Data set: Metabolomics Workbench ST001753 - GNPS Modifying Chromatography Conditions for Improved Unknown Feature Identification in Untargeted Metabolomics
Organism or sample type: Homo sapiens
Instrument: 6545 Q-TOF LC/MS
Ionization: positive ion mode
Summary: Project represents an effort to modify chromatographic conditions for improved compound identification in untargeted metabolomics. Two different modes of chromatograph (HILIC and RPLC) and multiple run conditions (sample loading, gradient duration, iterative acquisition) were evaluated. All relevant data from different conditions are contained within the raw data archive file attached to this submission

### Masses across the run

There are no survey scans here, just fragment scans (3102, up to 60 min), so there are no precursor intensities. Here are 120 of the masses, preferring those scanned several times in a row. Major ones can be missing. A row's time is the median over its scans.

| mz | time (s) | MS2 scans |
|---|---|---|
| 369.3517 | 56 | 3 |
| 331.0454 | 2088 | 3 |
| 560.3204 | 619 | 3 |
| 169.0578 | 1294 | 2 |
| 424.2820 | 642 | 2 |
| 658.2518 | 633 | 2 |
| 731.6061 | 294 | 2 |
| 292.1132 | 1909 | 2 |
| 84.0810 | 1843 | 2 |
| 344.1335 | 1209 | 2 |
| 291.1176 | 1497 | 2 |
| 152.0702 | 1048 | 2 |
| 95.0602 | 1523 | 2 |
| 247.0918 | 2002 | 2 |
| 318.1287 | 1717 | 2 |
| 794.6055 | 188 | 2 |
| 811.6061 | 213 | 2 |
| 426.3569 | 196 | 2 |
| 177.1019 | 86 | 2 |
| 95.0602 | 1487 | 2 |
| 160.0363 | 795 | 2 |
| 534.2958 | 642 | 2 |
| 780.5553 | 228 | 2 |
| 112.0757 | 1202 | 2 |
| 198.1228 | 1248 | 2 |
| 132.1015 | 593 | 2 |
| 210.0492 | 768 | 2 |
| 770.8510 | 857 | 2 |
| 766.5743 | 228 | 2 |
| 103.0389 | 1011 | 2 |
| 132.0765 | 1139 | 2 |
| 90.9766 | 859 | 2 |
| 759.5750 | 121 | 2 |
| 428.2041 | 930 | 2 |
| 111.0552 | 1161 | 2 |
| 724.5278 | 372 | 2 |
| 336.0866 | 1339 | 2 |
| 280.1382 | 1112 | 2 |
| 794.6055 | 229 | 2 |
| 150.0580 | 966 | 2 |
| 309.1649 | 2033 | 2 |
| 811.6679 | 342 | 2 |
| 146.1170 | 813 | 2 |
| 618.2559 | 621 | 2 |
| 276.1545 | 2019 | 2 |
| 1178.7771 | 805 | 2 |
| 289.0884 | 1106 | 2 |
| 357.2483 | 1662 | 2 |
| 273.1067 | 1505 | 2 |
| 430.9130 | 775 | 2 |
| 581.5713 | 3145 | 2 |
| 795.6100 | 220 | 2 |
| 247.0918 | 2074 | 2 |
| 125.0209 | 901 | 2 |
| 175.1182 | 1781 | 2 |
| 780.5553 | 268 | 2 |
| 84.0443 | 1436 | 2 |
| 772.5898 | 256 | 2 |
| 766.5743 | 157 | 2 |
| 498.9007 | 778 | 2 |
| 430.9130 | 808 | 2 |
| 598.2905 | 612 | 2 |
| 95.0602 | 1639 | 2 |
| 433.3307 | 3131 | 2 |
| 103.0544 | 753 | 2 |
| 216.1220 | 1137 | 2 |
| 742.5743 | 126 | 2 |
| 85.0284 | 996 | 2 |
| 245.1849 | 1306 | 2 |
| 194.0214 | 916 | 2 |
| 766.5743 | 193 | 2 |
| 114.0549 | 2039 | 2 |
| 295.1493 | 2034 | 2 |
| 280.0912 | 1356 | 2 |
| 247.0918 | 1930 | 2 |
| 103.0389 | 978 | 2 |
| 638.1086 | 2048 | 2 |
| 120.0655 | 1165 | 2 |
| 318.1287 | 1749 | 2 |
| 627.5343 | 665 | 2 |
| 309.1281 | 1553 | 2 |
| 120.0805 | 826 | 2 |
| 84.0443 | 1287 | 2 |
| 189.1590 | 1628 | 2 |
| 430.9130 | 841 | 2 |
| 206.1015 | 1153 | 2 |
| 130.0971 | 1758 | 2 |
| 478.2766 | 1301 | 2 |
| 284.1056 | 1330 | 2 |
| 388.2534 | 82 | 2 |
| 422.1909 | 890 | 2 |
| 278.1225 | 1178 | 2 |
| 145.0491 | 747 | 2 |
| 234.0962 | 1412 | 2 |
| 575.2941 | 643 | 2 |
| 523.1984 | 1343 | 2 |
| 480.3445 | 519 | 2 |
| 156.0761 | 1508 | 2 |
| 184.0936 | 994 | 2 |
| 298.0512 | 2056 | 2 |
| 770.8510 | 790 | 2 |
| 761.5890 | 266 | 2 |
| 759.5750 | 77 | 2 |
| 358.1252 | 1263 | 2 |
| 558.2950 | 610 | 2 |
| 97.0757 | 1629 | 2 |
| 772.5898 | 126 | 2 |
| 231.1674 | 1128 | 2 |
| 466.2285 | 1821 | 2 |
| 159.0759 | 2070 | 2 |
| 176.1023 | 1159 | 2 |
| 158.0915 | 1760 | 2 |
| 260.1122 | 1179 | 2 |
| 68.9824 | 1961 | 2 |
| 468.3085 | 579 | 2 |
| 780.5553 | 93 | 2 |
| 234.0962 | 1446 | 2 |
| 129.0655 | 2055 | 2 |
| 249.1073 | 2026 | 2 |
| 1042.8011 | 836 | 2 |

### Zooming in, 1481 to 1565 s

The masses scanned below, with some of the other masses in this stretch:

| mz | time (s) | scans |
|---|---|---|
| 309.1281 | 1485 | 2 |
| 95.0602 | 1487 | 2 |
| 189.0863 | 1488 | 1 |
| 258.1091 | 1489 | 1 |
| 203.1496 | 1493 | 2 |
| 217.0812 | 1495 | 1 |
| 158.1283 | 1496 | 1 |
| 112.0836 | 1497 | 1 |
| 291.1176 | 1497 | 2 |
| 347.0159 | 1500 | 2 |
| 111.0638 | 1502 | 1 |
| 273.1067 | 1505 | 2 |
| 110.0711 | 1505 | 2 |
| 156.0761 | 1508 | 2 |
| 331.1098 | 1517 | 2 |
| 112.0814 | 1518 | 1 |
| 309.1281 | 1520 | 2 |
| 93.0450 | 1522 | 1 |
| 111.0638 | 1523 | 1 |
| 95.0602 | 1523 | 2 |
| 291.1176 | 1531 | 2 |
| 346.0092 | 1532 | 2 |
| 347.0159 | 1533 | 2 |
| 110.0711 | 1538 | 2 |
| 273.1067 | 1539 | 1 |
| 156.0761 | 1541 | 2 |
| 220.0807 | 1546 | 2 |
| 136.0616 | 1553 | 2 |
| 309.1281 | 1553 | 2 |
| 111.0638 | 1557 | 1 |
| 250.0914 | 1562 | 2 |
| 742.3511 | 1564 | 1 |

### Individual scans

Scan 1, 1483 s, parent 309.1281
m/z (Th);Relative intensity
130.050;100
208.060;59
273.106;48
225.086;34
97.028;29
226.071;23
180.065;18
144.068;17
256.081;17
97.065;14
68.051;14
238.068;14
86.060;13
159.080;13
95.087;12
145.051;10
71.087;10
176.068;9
Tentative composition C11H21N2O8+. (p = 0.55).
Assigned peaks:
- 273.106 C11H17N2O6+ loss of 2 H2O
- 256.081 C11H14NO6+ loss of 2 H2O + NH3
- 226.071 C10H12NO5+
- 225.086 C10H13N2O4+
- 208.060 C10H10NO4+
- 180.065 C9H10NO3+
- 130.050 C5H8NO3+
- 97.065 C6H9O+
- 97.028 C5H5O2+
- 86.060 C4H8NO+
- 71.087 C5H11+
- 68.051 C4H6N+
Candidates for C11H20N2O8 [M+H]+, with the chance of each:
- NC(CCC(=O)O)C(=O)NC(C=O)C(O)C(O)C(O)CO, p=0.19
- other, p=0.81

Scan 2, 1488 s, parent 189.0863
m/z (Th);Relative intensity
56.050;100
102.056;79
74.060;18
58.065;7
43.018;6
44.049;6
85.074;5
Ion C7H13N2O4+, likely [M+H]+ of C7H12N2O4; structure open. (p = 0.82). Likely class: Carboxylic acids and derivatives.
Assigned peaks:
- 102.056 C4H8NO2+ loss of C3H5NO2
- 74.060 C3H8NO+
- 58.065 C3H8N+
- 56.050 C3H6N+
- 44.049 C2H6N+
- 43.018 C2H3O+
Candidates for C7H12N2O4 [M+H]+, with the chance of each:
- 2-[3-(carboxymethyl)imidazolidin-1-yl]acetic acid, O=C(O)CN1CCN(CC(=O)O)C1, p=0.14
- other, p=0.86

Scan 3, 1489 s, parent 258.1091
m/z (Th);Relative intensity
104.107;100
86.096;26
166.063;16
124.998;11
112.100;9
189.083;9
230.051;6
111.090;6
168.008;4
Small ions: 104.107 C5H14NO+, 86.096 C5H12N+. Possible markers: 104.107 (choline), 86.096 (leucine or isoleucine immonium). Ranked ion formulas (unconfirmed): C10H16N3O5+, score 0.18; C8H21NO6P+, score 0.14. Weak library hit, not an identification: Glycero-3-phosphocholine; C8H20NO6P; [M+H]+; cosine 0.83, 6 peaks.

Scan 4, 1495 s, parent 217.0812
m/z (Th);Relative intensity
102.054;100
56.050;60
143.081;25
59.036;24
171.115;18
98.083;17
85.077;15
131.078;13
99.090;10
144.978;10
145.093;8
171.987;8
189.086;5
Ion C8H13N2O5+, likely [M+H]+ of C8H12N2O5; structure open. (p = 0.91).
Assigned peaks:
- 189.086 C7H13N2O4+ loss of CO
- 143.081 C6H11N2O2+ loss of C2H2O3
- 102.054 C4H8NO2+
- 99.090 C5H11N2+
- 85.077 C4H9N2+
- 56.050 C3H6N+
Candidates, with the chance of each:
- 2-[4-(carboxymethyl)-3-oxopiperazin-1-yl]acetic acid, O=C(O)CN1CCN(CC(=O)O)C(=O)C1 as [M+H]+, p=0.39
- Ethylenediaminetriacetic acid, O=C(O)CNCCN(CC(=O)O)CC(=O)O as [M+H-H2O]+, p=0.10
- other, p=0.51

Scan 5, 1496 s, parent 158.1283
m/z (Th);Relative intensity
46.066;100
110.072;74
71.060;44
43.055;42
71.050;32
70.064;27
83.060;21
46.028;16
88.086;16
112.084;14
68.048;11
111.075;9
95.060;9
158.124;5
Ion C7H16N3O+, likely [M+H]+ of C7H15N3O; structure open. (p = 0.85).
Assigned peaks:
- 110.072 C5H8N3+
- 95.060 C5H7N2+
- 88.086 C3H10N3+ loss of C4H6O
- 83.060 C4H7N2+ loss of C3H9NO
- 71.060 C3H7N2+ loss of C4H9NO
- 71.050 C4H7O+ loss of C3H9N3
- 70.064 C4H8N+ loss of C3H8N2O
- 68.048 C4H6N+ loss of C3H10N2O
- 46.066 C2H8N+
- 46.028 CH4NO+
- 43.055 C3H7+

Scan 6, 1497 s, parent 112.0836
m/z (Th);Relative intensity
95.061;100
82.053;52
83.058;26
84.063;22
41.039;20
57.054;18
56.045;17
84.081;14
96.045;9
No confident formula. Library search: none.

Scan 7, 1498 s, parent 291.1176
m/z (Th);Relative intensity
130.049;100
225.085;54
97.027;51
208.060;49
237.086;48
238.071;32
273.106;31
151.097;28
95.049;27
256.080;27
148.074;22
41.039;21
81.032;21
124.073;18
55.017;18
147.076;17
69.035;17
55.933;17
Tentative composition C11H19N2O7+. (p = 0.55).
Assigned peaks:
- 273.106 C11H17N2O6+ loss of H2O
- 256.080 C11H14NO6+ loss of H2O + NH3
- 238.071 C11H12NO5+ loss of 2 H2O + NH3
- 237.086 C11H13N2O4+ loss of 3 H2O
- 208.060 C10H10NO4+
- 151.097 C6H15O4+
- 147.076 C5H11N2O3+
- 130.049 C5H8NO3+
- 97.027 C5H5O2+
- 95.049 C6H7O+
- 81.032 C5H5O+
- 69.035 C4H5O+
- 55.017 C3H3O+
- 41.039 C3H5+

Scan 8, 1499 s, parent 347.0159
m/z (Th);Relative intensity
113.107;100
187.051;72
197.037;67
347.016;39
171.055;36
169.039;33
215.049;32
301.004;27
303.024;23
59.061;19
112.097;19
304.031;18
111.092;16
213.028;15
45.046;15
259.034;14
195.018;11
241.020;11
Precursor loses CO2 to 303.024. Small ions: 113.107 C6H13N2+, 111.092 C6H11N2+, 59.061 C2H7N2+. Ranked ion formulas (unconfirmed): C9H14N2NaO7P2+, score 0.09. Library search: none.

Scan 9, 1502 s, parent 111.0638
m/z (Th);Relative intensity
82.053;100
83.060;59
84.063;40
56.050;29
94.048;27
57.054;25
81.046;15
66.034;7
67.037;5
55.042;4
No confident formula. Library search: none.

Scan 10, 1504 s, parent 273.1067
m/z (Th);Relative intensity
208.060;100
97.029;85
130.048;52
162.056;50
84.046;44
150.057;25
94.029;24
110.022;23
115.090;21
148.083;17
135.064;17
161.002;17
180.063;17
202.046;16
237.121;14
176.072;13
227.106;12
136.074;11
Small ions: 84.046 C4H6NO+. Possible markers: 84.046 (glutamate or glutamine fragment). No confident formula. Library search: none.

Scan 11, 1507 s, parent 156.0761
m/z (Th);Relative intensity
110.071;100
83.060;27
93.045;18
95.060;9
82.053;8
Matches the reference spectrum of histidine. Formula C6H9N3O2, ion [M+H]+, structure NC(Cc1cnc[nH]1)C(=O)O.
Assigned peaks:
- 110.071 C5H8N3+ histidine immonium
- 95.060 C5H7N2+ loss of CH3NO2
- 93.045 C5H5N2+ loss of CH5NO2
- 83.060 C4H7N2+ (piece *Cc1cnc[nH]1)

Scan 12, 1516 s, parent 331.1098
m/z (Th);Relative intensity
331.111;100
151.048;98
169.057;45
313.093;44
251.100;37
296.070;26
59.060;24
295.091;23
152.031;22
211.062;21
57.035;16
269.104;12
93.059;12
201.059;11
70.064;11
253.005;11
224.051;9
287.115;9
Tentatively NC(=O)CCC(NCC(=O)C(O)C(O)C(O)CO)C(=O)O or a related isomer (C11H20N2O8, [M+Na]+). (p = 0.52). Likely class: Carboxylic acids and derivatives. Another ion of the same compound would help confirm this.
Assigned peaks:
- 331.111 C11H20N2NaO8+ precursor
- 251.100 C10H16N2NaO4+ loss of CH4O4
- 224.051 C8H11NNaO5+
- 201.059 C5H13O8+
- 169.057 C5H10N2NaO3+
- 152.031 C5H7NNaO3+
- 151.048 C5H8N2NaO2+
- 70.064 C4H8N+
- 59.060 C2H7N2+
- 57.035 C3H5O+

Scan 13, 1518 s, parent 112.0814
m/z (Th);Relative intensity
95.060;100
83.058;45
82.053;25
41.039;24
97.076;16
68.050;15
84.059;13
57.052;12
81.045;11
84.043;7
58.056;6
No confident formula. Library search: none.

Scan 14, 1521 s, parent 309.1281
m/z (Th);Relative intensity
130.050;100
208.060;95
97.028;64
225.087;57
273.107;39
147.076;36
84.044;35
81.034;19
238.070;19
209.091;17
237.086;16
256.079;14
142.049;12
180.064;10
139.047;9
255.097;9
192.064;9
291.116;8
Appears at about the same time as scan 12, and together they fit one molecule, C11H20N2O8, as [M+Na]+ there and [M+H]+ here. The ion is then C11H21N2O8+.
Assigned peaks:
- 291.116 C11H19N2O7+ loss of H2O
- 273.107 C11H17N2O6+ loss of 2 H2O
- 256.079 C11H14NO6+ loss of 2 H2O + NH3
- 255.097 C11H15N2O5+ loss of 3 H2O
- 238.070 C11H12NO5+
- 237.086 C11H13N2O4+
- 225.087 C10H13N2O4+
- 209.091 C10H13N2O3+
- 208.060 C10H10NO4+
- 192.064 C10H10NO3+
- 147.076 C5H11N2O3+
- 142.049 C6H8NO3+
- 130.050 C5H8NO3+
- 97.028 C5H5O2+
- 84.044 C4H6NO+
- 81.034 C5H5O+
Candidates for C11H20N2O8 [M+H]+, with the chance of each:
- NC(=O)CCC(NCC(=O)C(O)C(O)C(O)CO)C(=O)O, p=0.45
- NC(=O)CCC(NC(C=O)C(O)C(O)C(O)CO)C(=O)O (in silico), p=0.03
- other, p=0.52

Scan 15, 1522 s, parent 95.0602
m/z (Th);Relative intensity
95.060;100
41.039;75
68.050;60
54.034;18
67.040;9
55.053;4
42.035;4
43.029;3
Ion formula C5H7N2+; adduct and structure open. (p = 1.00).
Assigned peaks:
- 95.060 C5H7N2+ precursor
- 68.050 C4H6N+ loss of HCN
- 55.053 C4H7+ loss of CN2
- 54.034 C3H4N+ loss of C2H3N
- 42.035 C2H4N+ loss of C3H3N
- 41.039 C3H5+ loss of C2H2N2

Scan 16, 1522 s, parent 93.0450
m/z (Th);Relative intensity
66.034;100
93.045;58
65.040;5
Ion C5H5N2+, likely [M+H]+ of C5H4N2; structure open. (p = 0.85).
Assigned peaks:
- 93.045 C5H5N2+ precursor
- 66.034 C4H4N+ loss of HCN

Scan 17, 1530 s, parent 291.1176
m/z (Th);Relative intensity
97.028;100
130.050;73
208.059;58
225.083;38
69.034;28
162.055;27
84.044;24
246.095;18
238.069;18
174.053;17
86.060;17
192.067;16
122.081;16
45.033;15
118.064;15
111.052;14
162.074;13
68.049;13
Precursor loses CH3NO to 246.095, C5H7NO3 to 162.074. Small ions: 130.050 C5H8NO3+, 122.081 C4H12NO3+, 86.060 C4H8NO+, 68.049 C4H6N+, 45.033 C2H5O+. No confident formula. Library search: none.

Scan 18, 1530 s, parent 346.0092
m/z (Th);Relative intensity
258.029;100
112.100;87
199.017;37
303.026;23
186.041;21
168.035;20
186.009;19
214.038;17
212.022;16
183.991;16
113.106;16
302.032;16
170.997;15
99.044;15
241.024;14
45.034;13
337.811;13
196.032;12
Small ions: 113.106 C6H13N2+, 45.034 C2H5O+. No confident formula. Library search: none.

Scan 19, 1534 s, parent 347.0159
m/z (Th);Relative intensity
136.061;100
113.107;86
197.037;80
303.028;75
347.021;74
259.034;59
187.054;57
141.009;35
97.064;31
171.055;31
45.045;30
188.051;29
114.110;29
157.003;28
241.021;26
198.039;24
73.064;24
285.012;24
Precursor loses CO2 to 303.028. Small ions: 113.107 C6H13N2+. No confident formula. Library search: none.

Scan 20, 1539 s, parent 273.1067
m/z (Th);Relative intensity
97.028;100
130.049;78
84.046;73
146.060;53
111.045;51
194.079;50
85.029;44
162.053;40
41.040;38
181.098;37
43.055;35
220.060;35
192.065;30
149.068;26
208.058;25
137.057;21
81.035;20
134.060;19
Small ions: 85.029 C4H5O2+, 84.046 C4H6NO+, 43.055 C3H7+, 41.040 C3H5+. Possible markers: 84.046 (glutamate or glutamine fragment). Ranked ion formulas (unconfirmed): C11H17N2O6+, score 0.27. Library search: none.

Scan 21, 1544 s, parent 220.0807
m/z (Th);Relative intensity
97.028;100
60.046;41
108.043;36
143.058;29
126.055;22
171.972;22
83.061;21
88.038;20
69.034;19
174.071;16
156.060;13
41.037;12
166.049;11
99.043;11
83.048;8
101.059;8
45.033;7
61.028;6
Tentative composition C8H14NO6+. (p = 0.80).
Assigned peaks:
- 166.049 C8H8NO3+ loss of 3 H2O
- 126.055 C6H8NO2+ loss of C2H6O4
- 108.043 C6H6NO+
- 101.059 C5H9O2+
- 99.043 C5H7O2+
- 97.028 C5H5O2+
- 88.038 C3H6NO2+
- 83.048 C5H7O+
- 69.034 C4H5O+
- 61.028 C2H5O2+
- 60.046 C2H6NO+
- 45.033 C2H5O+

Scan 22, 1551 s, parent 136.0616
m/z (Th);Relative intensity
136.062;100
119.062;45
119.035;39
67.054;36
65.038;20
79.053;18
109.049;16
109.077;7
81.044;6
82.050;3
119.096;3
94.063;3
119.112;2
Ion formula C5H6N5+; adduct and structure open.

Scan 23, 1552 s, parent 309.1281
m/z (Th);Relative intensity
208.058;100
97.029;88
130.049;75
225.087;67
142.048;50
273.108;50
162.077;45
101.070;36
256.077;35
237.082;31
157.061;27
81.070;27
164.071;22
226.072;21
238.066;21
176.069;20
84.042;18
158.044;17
Ion C11H21N2O8+, likely [M+H]+ of C11H20N2O8; structure open. (p = 0.95).
Assigned peaks:
- 273.108 C11H17N2O6+ loss of 2 H2O
- 226.072 C10H12NO5+
- 225.087 C10H13N2O4+
- 176.069 C10H10NO2+
- 164.071 C9H10NO2+
- 162.077 C6H12NO4+
- 158.044 C6H8NO4+
- 157.061 C6H9N2O3+
- 130.049 C5H8NO3+
- 101.070 C4H9N2O+
- 97.029 C5H5O2+
- 81.070 C6H9+
Candidates for C11H20N2O8 [M+H]+, with the chance of each:
- NC(=O)CCC(NCC(=O)C(O)C(O)C(O)CO)C(=O)O, p=0.45
- NC(=O)CCC(NC(C=O)C(O)C(O)C(O)CO)C(=O)O (in silico), p=0.03
- other, p=0.52

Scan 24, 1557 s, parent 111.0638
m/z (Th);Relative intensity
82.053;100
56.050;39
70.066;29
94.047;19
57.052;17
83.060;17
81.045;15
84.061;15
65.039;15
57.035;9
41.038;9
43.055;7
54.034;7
No confident formula. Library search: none.

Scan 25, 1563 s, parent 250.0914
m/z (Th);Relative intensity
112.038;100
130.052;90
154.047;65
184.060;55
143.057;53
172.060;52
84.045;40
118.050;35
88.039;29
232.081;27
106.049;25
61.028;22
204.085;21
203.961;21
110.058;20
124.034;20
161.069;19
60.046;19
Ion formula C9H16NO7+; adduct and structure open. (p = 0.98).
Assigned peaks:
- 232.081 C9H14NO6+ loss of H2O
- 204.085 C8H14NO5+ loss of CH2O2
- 184.060 C8H10NO4+
- 172.060 C7H10NO4+ loss of C2H6O3
- 118.050 C4H8NO3+
- 112.038 C5H6NO2+
- 106.049 C3H8NO3+
- 88.039 C3H6NO2+
- 84.045 C4H6NO+
- 61.028 C2H5O2+
- 60.046 C2H6NO+
Candidates for C9H17NO8 [M+H-H2O]+, with the chance of each:
- O=C(O)C(CO)NC1C(O)OC(CO)C(O)C1O (in silico), p=0.10
- O=CC(NC(CO)C(=O)O)C(O)C(O)C(O)CO (in silico), p=0.06
- O=C(O)C(CO)NC1OC(CO)C(O)C(O)C1O, p=0.03
- other, p=0.81

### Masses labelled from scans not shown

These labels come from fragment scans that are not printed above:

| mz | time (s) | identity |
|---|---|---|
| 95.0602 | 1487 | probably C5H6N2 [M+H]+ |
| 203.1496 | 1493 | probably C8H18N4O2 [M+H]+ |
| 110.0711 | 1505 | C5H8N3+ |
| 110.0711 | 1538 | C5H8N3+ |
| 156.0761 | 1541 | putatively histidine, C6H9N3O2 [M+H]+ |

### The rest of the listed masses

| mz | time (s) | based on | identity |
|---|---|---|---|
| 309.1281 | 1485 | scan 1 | tentatively C11H21N2O8+ |
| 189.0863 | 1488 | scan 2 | probably C7H12N2O4 [M+H]+ |
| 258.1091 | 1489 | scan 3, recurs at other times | not assigned (perhaps background, or a peak's tail) |
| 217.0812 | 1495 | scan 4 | probably C8H12N2O5 [M+H]+ |
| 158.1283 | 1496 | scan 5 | probably C7H15N3O [M+H]+ |
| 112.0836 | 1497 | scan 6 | not assigned |
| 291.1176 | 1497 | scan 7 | tentatively C11H19N2O7+ |
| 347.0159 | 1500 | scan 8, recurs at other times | not assigned (perhaps background, or a peak's tail) |
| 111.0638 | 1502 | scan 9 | not assigned |
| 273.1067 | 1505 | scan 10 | not assigned |
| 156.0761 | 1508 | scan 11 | putatively histidine, C6H9N3O2 [M+H]+ |
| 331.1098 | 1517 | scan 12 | tentatively NC(=O)CCC(NCC(=O)C(O)C(O)C(O)CO)C(=O)O or an isomer, C11H20N2O8 [M+Na]+ |
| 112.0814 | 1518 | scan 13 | not assigned |
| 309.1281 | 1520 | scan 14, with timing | probably [M+H]+ of the molecule that gives 331.1098 (tentatively NC(=O)CCC(NCC(=O)C(O)C(O)C(O)CO)C(=O)O or an isomer) |
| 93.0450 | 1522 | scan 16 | probably C5H4N2 [M+H]+ |
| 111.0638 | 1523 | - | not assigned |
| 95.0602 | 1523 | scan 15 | C5H7N2+ |
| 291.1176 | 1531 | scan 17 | not assigned |
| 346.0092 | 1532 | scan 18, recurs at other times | not assigned (perhaps background, or a peak's tail) |
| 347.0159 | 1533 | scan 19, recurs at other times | not assigned (perhaps background, or a peak's tail) |
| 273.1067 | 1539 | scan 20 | not assigned |
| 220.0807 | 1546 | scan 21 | tentatively C8H14NO6+ |
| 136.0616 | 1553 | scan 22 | probably C5H6N5+ |
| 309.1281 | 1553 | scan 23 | probably C11H20N2O8 [M+H]+ |
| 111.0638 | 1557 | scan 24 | not assigned |
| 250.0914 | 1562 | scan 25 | C9H16NO7+ |
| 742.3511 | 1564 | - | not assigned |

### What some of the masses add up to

- At 1517 s, 2 masses probably come from one molecule, tentatively NC(=O)CCC(NCC(=O)C(O)C(O)C(O)CO)C(=O)O or an isomer (C11H20N2O8): 331.1098 [M+Na]+ and 309.1281 [M+H]+.